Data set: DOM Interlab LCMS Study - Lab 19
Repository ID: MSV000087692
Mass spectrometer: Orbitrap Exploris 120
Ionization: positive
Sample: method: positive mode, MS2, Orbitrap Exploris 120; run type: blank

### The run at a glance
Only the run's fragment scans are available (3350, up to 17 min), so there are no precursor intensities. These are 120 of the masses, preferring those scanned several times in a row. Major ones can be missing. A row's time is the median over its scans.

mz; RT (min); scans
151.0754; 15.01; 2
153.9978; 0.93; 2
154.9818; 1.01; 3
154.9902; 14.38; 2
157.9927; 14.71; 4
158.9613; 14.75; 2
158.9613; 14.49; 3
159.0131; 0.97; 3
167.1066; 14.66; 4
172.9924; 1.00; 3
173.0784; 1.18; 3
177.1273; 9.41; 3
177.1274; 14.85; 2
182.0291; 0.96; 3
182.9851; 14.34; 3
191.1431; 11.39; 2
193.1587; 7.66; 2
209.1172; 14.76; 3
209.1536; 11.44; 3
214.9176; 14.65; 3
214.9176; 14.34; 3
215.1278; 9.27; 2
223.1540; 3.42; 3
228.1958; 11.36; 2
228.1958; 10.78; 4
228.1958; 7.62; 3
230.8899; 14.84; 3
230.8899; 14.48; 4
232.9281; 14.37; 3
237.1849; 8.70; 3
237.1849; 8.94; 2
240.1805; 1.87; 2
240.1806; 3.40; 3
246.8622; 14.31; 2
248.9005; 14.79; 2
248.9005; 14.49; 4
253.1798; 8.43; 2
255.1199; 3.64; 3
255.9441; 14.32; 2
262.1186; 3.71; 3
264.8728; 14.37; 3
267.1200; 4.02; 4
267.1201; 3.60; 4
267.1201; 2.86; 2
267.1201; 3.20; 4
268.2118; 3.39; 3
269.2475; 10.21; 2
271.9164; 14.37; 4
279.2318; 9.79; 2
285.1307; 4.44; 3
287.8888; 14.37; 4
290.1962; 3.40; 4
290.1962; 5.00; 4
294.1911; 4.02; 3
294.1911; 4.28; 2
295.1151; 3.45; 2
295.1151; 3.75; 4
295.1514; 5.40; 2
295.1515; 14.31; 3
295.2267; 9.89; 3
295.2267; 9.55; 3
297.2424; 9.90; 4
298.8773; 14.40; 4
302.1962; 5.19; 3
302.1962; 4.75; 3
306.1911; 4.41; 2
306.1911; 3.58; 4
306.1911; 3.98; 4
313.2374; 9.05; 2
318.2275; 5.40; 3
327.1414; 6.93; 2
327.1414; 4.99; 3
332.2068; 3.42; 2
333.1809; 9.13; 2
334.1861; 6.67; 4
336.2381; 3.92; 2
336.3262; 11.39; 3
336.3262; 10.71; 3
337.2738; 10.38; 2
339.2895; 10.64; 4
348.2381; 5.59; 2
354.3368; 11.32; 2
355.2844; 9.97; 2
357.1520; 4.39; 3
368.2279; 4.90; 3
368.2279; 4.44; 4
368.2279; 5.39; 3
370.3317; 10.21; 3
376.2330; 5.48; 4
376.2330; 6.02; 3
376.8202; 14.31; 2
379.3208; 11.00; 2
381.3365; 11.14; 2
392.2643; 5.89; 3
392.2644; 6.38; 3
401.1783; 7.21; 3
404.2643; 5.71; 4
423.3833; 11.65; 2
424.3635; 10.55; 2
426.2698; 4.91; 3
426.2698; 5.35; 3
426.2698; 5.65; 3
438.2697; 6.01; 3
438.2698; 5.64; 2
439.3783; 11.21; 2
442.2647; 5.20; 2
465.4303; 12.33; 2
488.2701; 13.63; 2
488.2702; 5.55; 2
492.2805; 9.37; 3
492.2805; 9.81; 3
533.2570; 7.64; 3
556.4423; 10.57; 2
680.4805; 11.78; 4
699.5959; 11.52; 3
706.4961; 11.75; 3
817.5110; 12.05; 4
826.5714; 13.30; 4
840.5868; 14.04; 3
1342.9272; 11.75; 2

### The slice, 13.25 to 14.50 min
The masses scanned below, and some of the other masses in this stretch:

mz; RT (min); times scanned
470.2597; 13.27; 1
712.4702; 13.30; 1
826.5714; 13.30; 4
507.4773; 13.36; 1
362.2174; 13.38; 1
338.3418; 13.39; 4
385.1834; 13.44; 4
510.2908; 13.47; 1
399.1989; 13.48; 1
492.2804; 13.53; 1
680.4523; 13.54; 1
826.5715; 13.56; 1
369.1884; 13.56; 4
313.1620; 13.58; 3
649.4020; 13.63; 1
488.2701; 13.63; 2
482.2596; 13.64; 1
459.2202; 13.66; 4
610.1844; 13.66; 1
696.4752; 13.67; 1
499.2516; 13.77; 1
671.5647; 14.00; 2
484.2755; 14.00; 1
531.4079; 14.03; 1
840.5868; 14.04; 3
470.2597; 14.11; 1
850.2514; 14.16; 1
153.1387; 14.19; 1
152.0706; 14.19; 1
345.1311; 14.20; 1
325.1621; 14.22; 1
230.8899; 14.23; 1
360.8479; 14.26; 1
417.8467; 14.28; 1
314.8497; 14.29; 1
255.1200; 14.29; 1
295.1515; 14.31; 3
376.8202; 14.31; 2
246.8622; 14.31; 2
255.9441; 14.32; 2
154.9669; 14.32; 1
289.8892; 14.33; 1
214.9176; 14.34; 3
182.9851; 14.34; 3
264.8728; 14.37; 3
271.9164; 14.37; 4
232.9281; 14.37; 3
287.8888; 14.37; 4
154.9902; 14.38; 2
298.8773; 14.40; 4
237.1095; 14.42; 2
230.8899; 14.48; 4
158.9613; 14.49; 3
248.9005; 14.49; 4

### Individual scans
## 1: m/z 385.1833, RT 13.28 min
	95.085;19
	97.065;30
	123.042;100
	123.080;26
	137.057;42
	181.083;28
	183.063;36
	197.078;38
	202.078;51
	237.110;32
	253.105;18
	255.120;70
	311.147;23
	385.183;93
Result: Tentative composition C17H30NaO8+. (p = 0.62).
Annotated peaks:
385.183 precursor
311.147 C14H24NaO6+ (C3H6O2 lost)
255.120 C11H20NaO5+
253.105 C11H18NaO5+
237.110 C11H18NaO4+
197.078 C8H14NaO4+
183.063 C7H12NaO4+
181.083 C8H14NaO3+
137.057 C6H10NaO2+
123.042 C5H8NaO2+
97.065 C6H9O+
95.085 C7H11+

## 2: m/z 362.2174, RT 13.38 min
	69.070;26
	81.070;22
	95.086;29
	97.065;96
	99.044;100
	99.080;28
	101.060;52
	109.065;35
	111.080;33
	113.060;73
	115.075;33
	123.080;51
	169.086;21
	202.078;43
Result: Likely formula C17H28O7 ([M+NH4]+, ion C17H32NO7+). (p = 0.86).
Annotated peaks:
169.086 C9H13O3+
115.075 C6H11O2+
113.060 C6H9O2+
111.080 C7H11O+
109.065 C7H9O+
101.060 C5H9O2+
99.080 C6H11O+
99.044 C5H7O2+
97.065 C6H9O+
95.086 C7H11+
81.070 C6H9+
69.070 C5H9+

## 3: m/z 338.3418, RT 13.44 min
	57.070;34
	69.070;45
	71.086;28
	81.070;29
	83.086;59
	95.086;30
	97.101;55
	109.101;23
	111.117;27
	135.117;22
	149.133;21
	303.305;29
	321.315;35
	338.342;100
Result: Likely formula C22H43NO ([M+H]+, ion C22H44NO+). (p = 0.95). Class: Fatty Acyls.
Annotated peaks:
338.342 precursor
321.315 C22H41O+ (NH3 lost)
303.305 C22H39+ (H2O + NH3 lost)
149.133 C11H17+
135.117 C10H15+
111.117 C8H15+
109.101 C8H13+
97.101 C7H13+
95.086 C7H11+
83.086 C6H11+
81.070 C6H9+
71.086 C5H11+
69.070 C5H9+
57.070 C4H9+

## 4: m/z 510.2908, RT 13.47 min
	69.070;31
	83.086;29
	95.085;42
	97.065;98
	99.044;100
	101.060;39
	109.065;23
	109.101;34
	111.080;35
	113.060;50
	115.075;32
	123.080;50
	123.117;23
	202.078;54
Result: By mass alone: 115.075 C6H11O2+, 113.060 C6H9O2+, 111.080 C7H11O+, 109.101 C8H13+, 109.065 C7H9O+, 101.060 C5H9O2+, 99.044 C5H7O2+, 97.065 C6H9O+, 95.085 C7H11+, 83.086 C6H11+, 69.070 C5H9+. No formula scored well. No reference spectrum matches.

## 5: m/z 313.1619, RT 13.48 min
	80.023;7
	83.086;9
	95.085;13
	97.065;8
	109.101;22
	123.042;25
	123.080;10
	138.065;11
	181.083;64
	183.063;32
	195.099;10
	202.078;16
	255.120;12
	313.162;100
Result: Likely formula C14H26O6 ([M+Na]+, ion C14H26NaO6+). (p = 0.80).
Annotated peaks:
313.162 precursor
255.120 C11H20NaO5+ (C3H6O lost)
195.099 C9H16NaO3+
183.063 C7H12NaO4+
181.083 C8H14NaO3+
123.042 C5H8NaO2+
109.101 C8H13+
97.065 C6H9O+
95.085 C7H11+
83.086 C6H11+

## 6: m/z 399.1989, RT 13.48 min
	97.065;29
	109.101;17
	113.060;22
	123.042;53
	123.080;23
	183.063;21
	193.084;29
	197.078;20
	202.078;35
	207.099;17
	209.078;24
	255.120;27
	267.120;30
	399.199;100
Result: Likely formula C18H32O8 ([M+Na]+, ion C18H32NaO8+). (p = 0.88).
Annotated peaks:
399.199 precursor
267.120 C12H20NaO5+
255.120 C11H20NaO5+
209.078 C9H14NaO4+
207.099 C10H16NaO3+
197.078 C8H14NaO4+
193.084 C9H14NaO3+
183.063 C7H12NaO4+
123.042 C5H8NaO2+
113.060 C6H9O2+
109.101 C8H13+
97.065 C6H9O+

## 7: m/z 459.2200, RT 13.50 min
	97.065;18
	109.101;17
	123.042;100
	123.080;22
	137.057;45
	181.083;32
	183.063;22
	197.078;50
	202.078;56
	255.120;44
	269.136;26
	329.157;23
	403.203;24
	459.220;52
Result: Likely formula C20H36O10 ([M+Na]+, ion C20H36NaO10+). (p = 0.76).
Annotated peaks:
459.220 precursor
329.157 C14H26NaO7+
269.136 C12H22NaO5+
255.120 C11H20NaO5+
197.078 C8H14NaO4+
183.063 C7H12NaO4+
181.083 C8H14NaO3+
137.057 C6H10NaO2+
123.042 C5H8NaO2+
109.101 C8H13+
97.065 C6H9O+

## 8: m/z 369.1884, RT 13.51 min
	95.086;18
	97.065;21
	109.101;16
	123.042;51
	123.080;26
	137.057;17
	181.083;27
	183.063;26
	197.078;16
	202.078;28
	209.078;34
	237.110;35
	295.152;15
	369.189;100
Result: Likely formula C17H30O7 ([M+Na]+, ion C17H30NaO7+). (p = 0.80).
Annotated peaks:
369.189 precursor
295.152 C14H24NaO5+ (C3H6O2 lost)
237.110 C11H18NaO4+
209.078 C9H14NaO4+
197.078 C8H14NaO4+
183.063 C7H12NaO4+
181.083 C8H14NaO3+
137.057 C6H10NaO2+
123.042 C5H8NaO2+
109.101 C8H13+
97.065 C6H9O+
95.086 C7H11+

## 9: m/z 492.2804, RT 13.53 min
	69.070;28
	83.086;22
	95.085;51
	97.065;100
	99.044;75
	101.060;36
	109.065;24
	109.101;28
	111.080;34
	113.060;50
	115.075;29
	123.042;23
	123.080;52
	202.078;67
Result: By mass alone: 115.075 C6H11O2+, 113.060 C6H9O2+, 111.080 C7H11O+, 109.101 C8H13+, 109.065 C7H9O+, 101.060 C5H9O2+, 99.044 C5H7O2+, 97.065 C6H9O+, 95.085 C7H11+, 83.086 C6H11+, 69.070 C5H9+. No formula scored well. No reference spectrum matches.

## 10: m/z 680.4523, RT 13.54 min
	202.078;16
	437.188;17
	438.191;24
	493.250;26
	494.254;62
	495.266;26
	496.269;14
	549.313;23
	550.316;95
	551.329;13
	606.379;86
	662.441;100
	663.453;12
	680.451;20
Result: Tentative composition C41H62NO7+. (p = 0.52).
Annotated peaks:
680.451 precursor
662.441 C41H60NO6+ (H2O lost)
606.379 C37H52NO6+ (C4H10O lost)
550.316 C33H44NO6+
496.269 C29H38NO6+
494.254 C29H36NO6+
438.191 C25H28NO6+

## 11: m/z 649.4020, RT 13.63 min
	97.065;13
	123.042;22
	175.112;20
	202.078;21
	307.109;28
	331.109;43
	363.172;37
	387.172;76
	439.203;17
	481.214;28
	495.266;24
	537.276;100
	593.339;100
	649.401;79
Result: Tentative composition C40H58O5P+. (p = 0.59).
Annotated peaks:
649.401 precursor
593.339 C36H50O5P+ (C4H8 lost)
537.276 C32H42O5P+
495.266 C30H40O4P+
481.214 C28H34O5P+
439.203 C26H32O4P+
387.172 C22H28O4P+
363.172 C20H28O4P+
331.109 C18H20O4P+
307.109 C16H20O4P+
175.112 C12H15O+
97.065 C6H9O+

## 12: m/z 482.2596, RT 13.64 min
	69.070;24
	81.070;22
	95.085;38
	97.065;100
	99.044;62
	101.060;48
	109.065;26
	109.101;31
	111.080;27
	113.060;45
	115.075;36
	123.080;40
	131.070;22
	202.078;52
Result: By mass alone: 131.070 C6H11O3+, 115.075 C6H11O2+, 113.060 C6H9O2+, 111.080 C7H11O+, 109.101 C8H13+, 109.065 C7H9O+, 101.060 C5H9O2+, 99.044 C5H7O2+, 97.065 C6H9O+, 95.085 C7H11+, 81.070 C6H9+, 69.070 C5H9+. No formula scored well. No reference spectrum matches.

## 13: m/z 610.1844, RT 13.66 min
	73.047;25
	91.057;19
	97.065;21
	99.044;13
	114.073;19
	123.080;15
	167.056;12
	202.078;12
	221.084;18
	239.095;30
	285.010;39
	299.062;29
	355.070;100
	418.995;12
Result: By mass alone: 99.044 C5H7O2+, 97.065 C6H9O+. No formula scored well. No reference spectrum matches.

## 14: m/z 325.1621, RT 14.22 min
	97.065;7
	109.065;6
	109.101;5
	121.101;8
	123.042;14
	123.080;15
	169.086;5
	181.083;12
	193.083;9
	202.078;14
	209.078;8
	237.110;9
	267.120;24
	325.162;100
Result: Likely formula C15H26O6 ([M+Na]+, ion C15H26NaO6+). (p = 0.79).
Annotated peaks:
325.162 precursor
267.120 C12H20NaO5+ (C3H6O lost)
237.110 C11H18NaO4+ (C4H8O2 lost)
209.078 C9H14NaO4+
193.083 C9H14NaO3+
181.083 C8H14NaO3+
169.086 C9H13O3+
123.042 C5H8NaO2+
109.101 C8H13+
109.065 C7H9O+
97.065 C6H9O+

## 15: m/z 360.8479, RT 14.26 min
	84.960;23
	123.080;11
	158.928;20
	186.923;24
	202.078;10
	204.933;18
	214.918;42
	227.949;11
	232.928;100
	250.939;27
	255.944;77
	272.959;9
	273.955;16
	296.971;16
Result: Likely inorganic or metal-containing ion. (p = 0.80)

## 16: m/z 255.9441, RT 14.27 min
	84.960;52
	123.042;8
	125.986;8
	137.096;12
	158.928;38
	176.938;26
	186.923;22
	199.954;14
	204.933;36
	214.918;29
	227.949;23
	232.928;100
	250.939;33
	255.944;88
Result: Likely inorganic or metal-containing ion. (p = 0.80)

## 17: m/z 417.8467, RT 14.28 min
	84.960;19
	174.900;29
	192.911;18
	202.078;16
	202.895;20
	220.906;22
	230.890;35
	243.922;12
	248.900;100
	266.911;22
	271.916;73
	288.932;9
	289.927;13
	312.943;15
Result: Likely inorganic or metal-containing ion. (p = 0.80)

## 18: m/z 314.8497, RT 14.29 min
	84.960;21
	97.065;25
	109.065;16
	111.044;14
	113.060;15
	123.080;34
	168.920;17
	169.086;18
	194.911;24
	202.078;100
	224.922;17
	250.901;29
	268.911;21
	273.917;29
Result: By mass alone: 113.060 C6H9O2+, 111.044 C6H7O2+, 109.065 C7H9O+, 97.065 C6H9O+. No formula scored well. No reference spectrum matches.

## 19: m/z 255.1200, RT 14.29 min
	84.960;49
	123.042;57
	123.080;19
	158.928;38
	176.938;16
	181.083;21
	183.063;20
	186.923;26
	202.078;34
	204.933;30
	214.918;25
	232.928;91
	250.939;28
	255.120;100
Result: Tentative composition C11H20NaO5+. The call may need more than this one scan. Much of the strong signal is not assigned to this ion.

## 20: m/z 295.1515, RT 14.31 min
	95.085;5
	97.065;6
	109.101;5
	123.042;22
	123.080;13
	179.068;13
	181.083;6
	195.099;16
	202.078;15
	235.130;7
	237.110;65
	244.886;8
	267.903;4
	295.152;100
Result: Likely formula C14H24O5 ([M+Na]+, ion C14H24NaO5+). (p = 0.74).
Annotated peaks:
295.152 precursor
237.110 C11H18NaO4+ (C3H6O lost)
235.130 C12H20NaO3+ (C2H4O2 lost)
195.099 C9H16NaO3+
181.083 C8H14NaO3+
179.068 C8H12NaO3+
123.042 C5H8NaO2+
109.101 C8H13+
97.065 C6H9O+
95.085 C7H11+

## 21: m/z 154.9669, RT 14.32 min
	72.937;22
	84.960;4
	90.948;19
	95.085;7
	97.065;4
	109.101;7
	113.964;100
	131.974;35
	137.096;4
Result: Likely inorganic or metal-containing ion. (p = 0.80)

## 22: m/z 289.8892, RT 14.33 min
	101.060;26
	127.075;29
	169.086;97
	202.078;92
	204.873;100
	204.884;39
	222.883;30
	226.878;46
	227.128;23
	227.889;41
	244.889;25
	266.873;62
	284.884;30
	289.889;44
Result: No formula scored well. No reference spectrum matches.

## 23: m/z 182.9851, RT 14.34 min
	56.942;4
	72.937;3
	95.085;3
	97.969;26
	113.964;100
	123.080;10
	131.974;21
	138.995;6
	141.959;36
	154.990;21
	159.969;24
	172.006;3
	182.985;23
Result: Likely inorganic or metal-containing ion. (p = 0.80)

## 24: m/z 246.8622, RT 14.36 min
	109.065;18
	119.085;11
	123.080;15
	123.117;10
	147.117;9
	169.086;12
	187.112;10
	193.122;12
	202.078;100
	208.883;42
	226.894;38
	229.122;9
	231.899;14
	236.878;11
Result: No formula scored well. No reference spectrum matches.

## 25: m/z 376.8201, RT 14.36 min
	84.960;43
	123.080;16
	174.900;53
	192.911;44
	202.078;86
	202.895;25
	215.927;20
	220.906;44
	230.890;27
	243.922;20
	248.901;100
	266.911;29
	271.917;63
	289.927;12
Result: Likely inorganic or metal-containing ion. (p = 0.80)

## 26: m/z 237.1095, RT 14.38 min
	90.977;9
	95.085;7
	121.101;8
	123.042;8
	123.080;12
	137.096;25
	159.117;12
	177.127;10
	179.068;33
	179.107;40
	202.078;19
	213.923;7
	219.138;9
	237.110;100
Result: Tentative composition C11H18NaO4+. The call may need more than this one scan. (p = 0.71).
Annotated peaks:
237.110 precursor
179.107 C11H15O2+
179.068 C8H12NaO3+ (C3H6O lost)
123.042 C5H8NaO2+
95.085 C7H11+

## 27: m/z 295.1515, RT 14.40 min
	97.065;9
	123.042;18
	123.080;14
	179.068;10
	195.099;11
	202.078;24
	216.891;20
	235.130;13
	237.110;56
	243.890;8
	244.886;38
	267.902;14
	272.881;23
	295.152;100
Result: Likely formula C14H24O5 ([M+Na]+, ion C14H24NaO5+).

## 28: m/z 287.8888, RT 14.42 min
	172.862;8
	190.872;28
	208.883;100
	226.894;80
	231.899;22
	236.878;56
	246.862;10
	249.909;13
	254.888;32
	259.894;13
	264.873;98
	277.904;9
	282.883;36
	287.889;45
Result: Likely inorganic or metal-containing ion. (p = 0.80)

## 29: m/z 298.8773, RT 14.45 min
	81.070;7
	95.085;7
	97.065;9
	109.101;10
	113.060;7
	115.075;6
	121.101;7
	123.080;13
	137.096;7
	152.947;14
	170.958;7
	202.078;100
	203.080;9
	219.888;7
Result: By mass alone: 97.065 C6H9O+, 95.085 C7H11+, 81.070 C6H9+. No formula scored well. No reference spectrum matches.

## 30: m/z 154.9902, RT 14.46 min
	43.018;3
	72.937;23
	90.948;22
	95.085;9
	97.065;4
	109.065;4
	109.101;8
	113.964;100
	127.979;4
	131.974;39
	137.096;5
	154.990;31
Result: Likely inorganic or metal-containing ion. (p = 0.80)

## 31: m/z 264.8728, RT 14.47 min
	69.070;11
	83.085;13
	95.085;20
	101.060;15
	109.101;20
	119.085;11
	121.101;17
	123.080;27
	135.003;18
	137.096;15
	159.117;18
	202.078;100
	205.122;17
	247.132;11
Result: No formula scored well. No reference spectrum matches.

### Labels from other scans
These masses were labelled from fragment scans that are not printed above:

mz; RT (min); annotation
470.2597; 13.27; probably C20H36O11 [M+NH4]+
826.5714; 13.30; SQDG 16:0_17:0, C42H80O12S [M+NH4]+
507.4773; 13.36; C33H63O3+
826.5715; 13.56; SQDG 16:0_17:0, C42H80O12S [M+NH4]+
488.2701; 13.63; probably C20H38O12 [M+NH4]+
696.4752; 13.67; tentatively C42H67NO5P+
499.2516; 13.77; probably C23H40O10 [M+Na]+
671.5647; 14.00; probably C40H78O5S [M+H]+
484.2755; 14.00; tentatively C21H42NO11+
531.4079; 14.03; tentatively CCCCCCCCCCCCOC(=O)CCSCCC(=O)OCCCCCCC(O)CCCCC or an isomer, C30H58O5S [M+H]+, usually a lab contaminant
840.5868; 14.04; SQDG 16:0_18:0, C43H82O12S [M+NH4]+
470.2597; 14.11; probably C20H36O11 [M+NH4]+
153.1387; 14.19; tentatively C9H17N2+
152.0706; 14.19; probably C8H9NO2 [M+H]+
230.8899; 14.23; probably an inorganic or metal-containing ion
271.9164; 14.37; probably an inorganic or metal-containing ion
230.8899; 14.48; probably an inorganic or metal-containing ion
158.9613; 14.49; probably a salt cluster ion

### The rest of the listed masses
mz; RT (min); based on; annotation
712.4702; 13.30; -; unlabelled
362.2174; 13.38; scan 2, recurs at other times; probably C17H28O7 [M+NH4]+ (perhaps background, or a peak's tail)
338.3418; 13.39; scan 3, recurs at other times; probably C22H43NO [M+H]+ (perhaps background, or a peak's tail)
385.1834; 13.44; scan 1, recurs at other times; tentatively C17H30NaO8+ (perhaps background, or a peak's tail)
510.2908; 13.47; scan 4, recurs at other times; unlabelled (perhaps background, or a peak's tail)
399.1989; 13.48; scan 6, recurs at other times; probably C18H32O8 [M+Na]+ (perhaps background, or a peak's tail)
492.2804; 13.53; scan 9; unlabelled
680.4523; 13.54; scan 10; tentatively C41H62NO7+
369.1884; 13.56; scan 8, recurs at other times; probably C17H30O7 [M+Na]+ (perhaps background, or a peak's tail)
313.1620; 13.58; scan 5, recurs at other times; probably C14H26O6 [M+Na]+ (perhaps background, or a peak's tail)
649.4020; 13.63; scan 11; tentatively C40H58O5P+
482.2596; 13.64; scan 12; unlabelled
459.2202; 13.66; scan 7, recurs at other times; probably C20H36O10 [M+Na]+ (perhaps background, or a peak's tail)
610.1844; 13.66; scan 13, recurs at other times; unlabelled (perhaps background, or a peak's tail)
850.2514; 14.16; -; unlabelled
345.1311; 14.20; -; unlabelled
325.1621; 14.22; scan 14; probably C15H26O6 [M+Na]+
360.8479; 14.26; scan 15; probably an inorganic or metal-containing ion
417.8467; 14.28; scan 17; probably an inorganic or metal-containing ion
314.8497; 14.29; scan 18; unlabelled
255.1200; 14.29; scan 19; tentatively C11H20NaO5+ (the spectrum may be mixed)
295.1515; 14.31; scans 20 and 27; probably C14H24O5 [M+Na]+
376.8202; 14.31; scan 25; probably an inorganic or metal-containing ion
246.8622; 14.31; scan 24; unlabelled
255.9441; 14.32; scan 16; probably an inorganic or metal-containing ion
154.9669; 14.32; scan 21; probably an inorganic or metal-containing ion
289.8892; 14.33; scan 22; unlabelled
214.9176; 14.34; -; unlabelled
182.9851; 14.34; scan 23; probably an inorganic or metal-containing ion
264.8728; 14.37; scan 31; unlabelled
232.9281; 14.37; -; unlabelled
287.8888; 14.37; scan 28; probably an inorganic or metal-containing ion
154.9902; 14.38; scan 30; probably an inorganic or metal-containing ion
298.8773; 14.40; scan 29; unlabelled
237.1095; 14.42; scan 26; tentatively C11H18NaO4+
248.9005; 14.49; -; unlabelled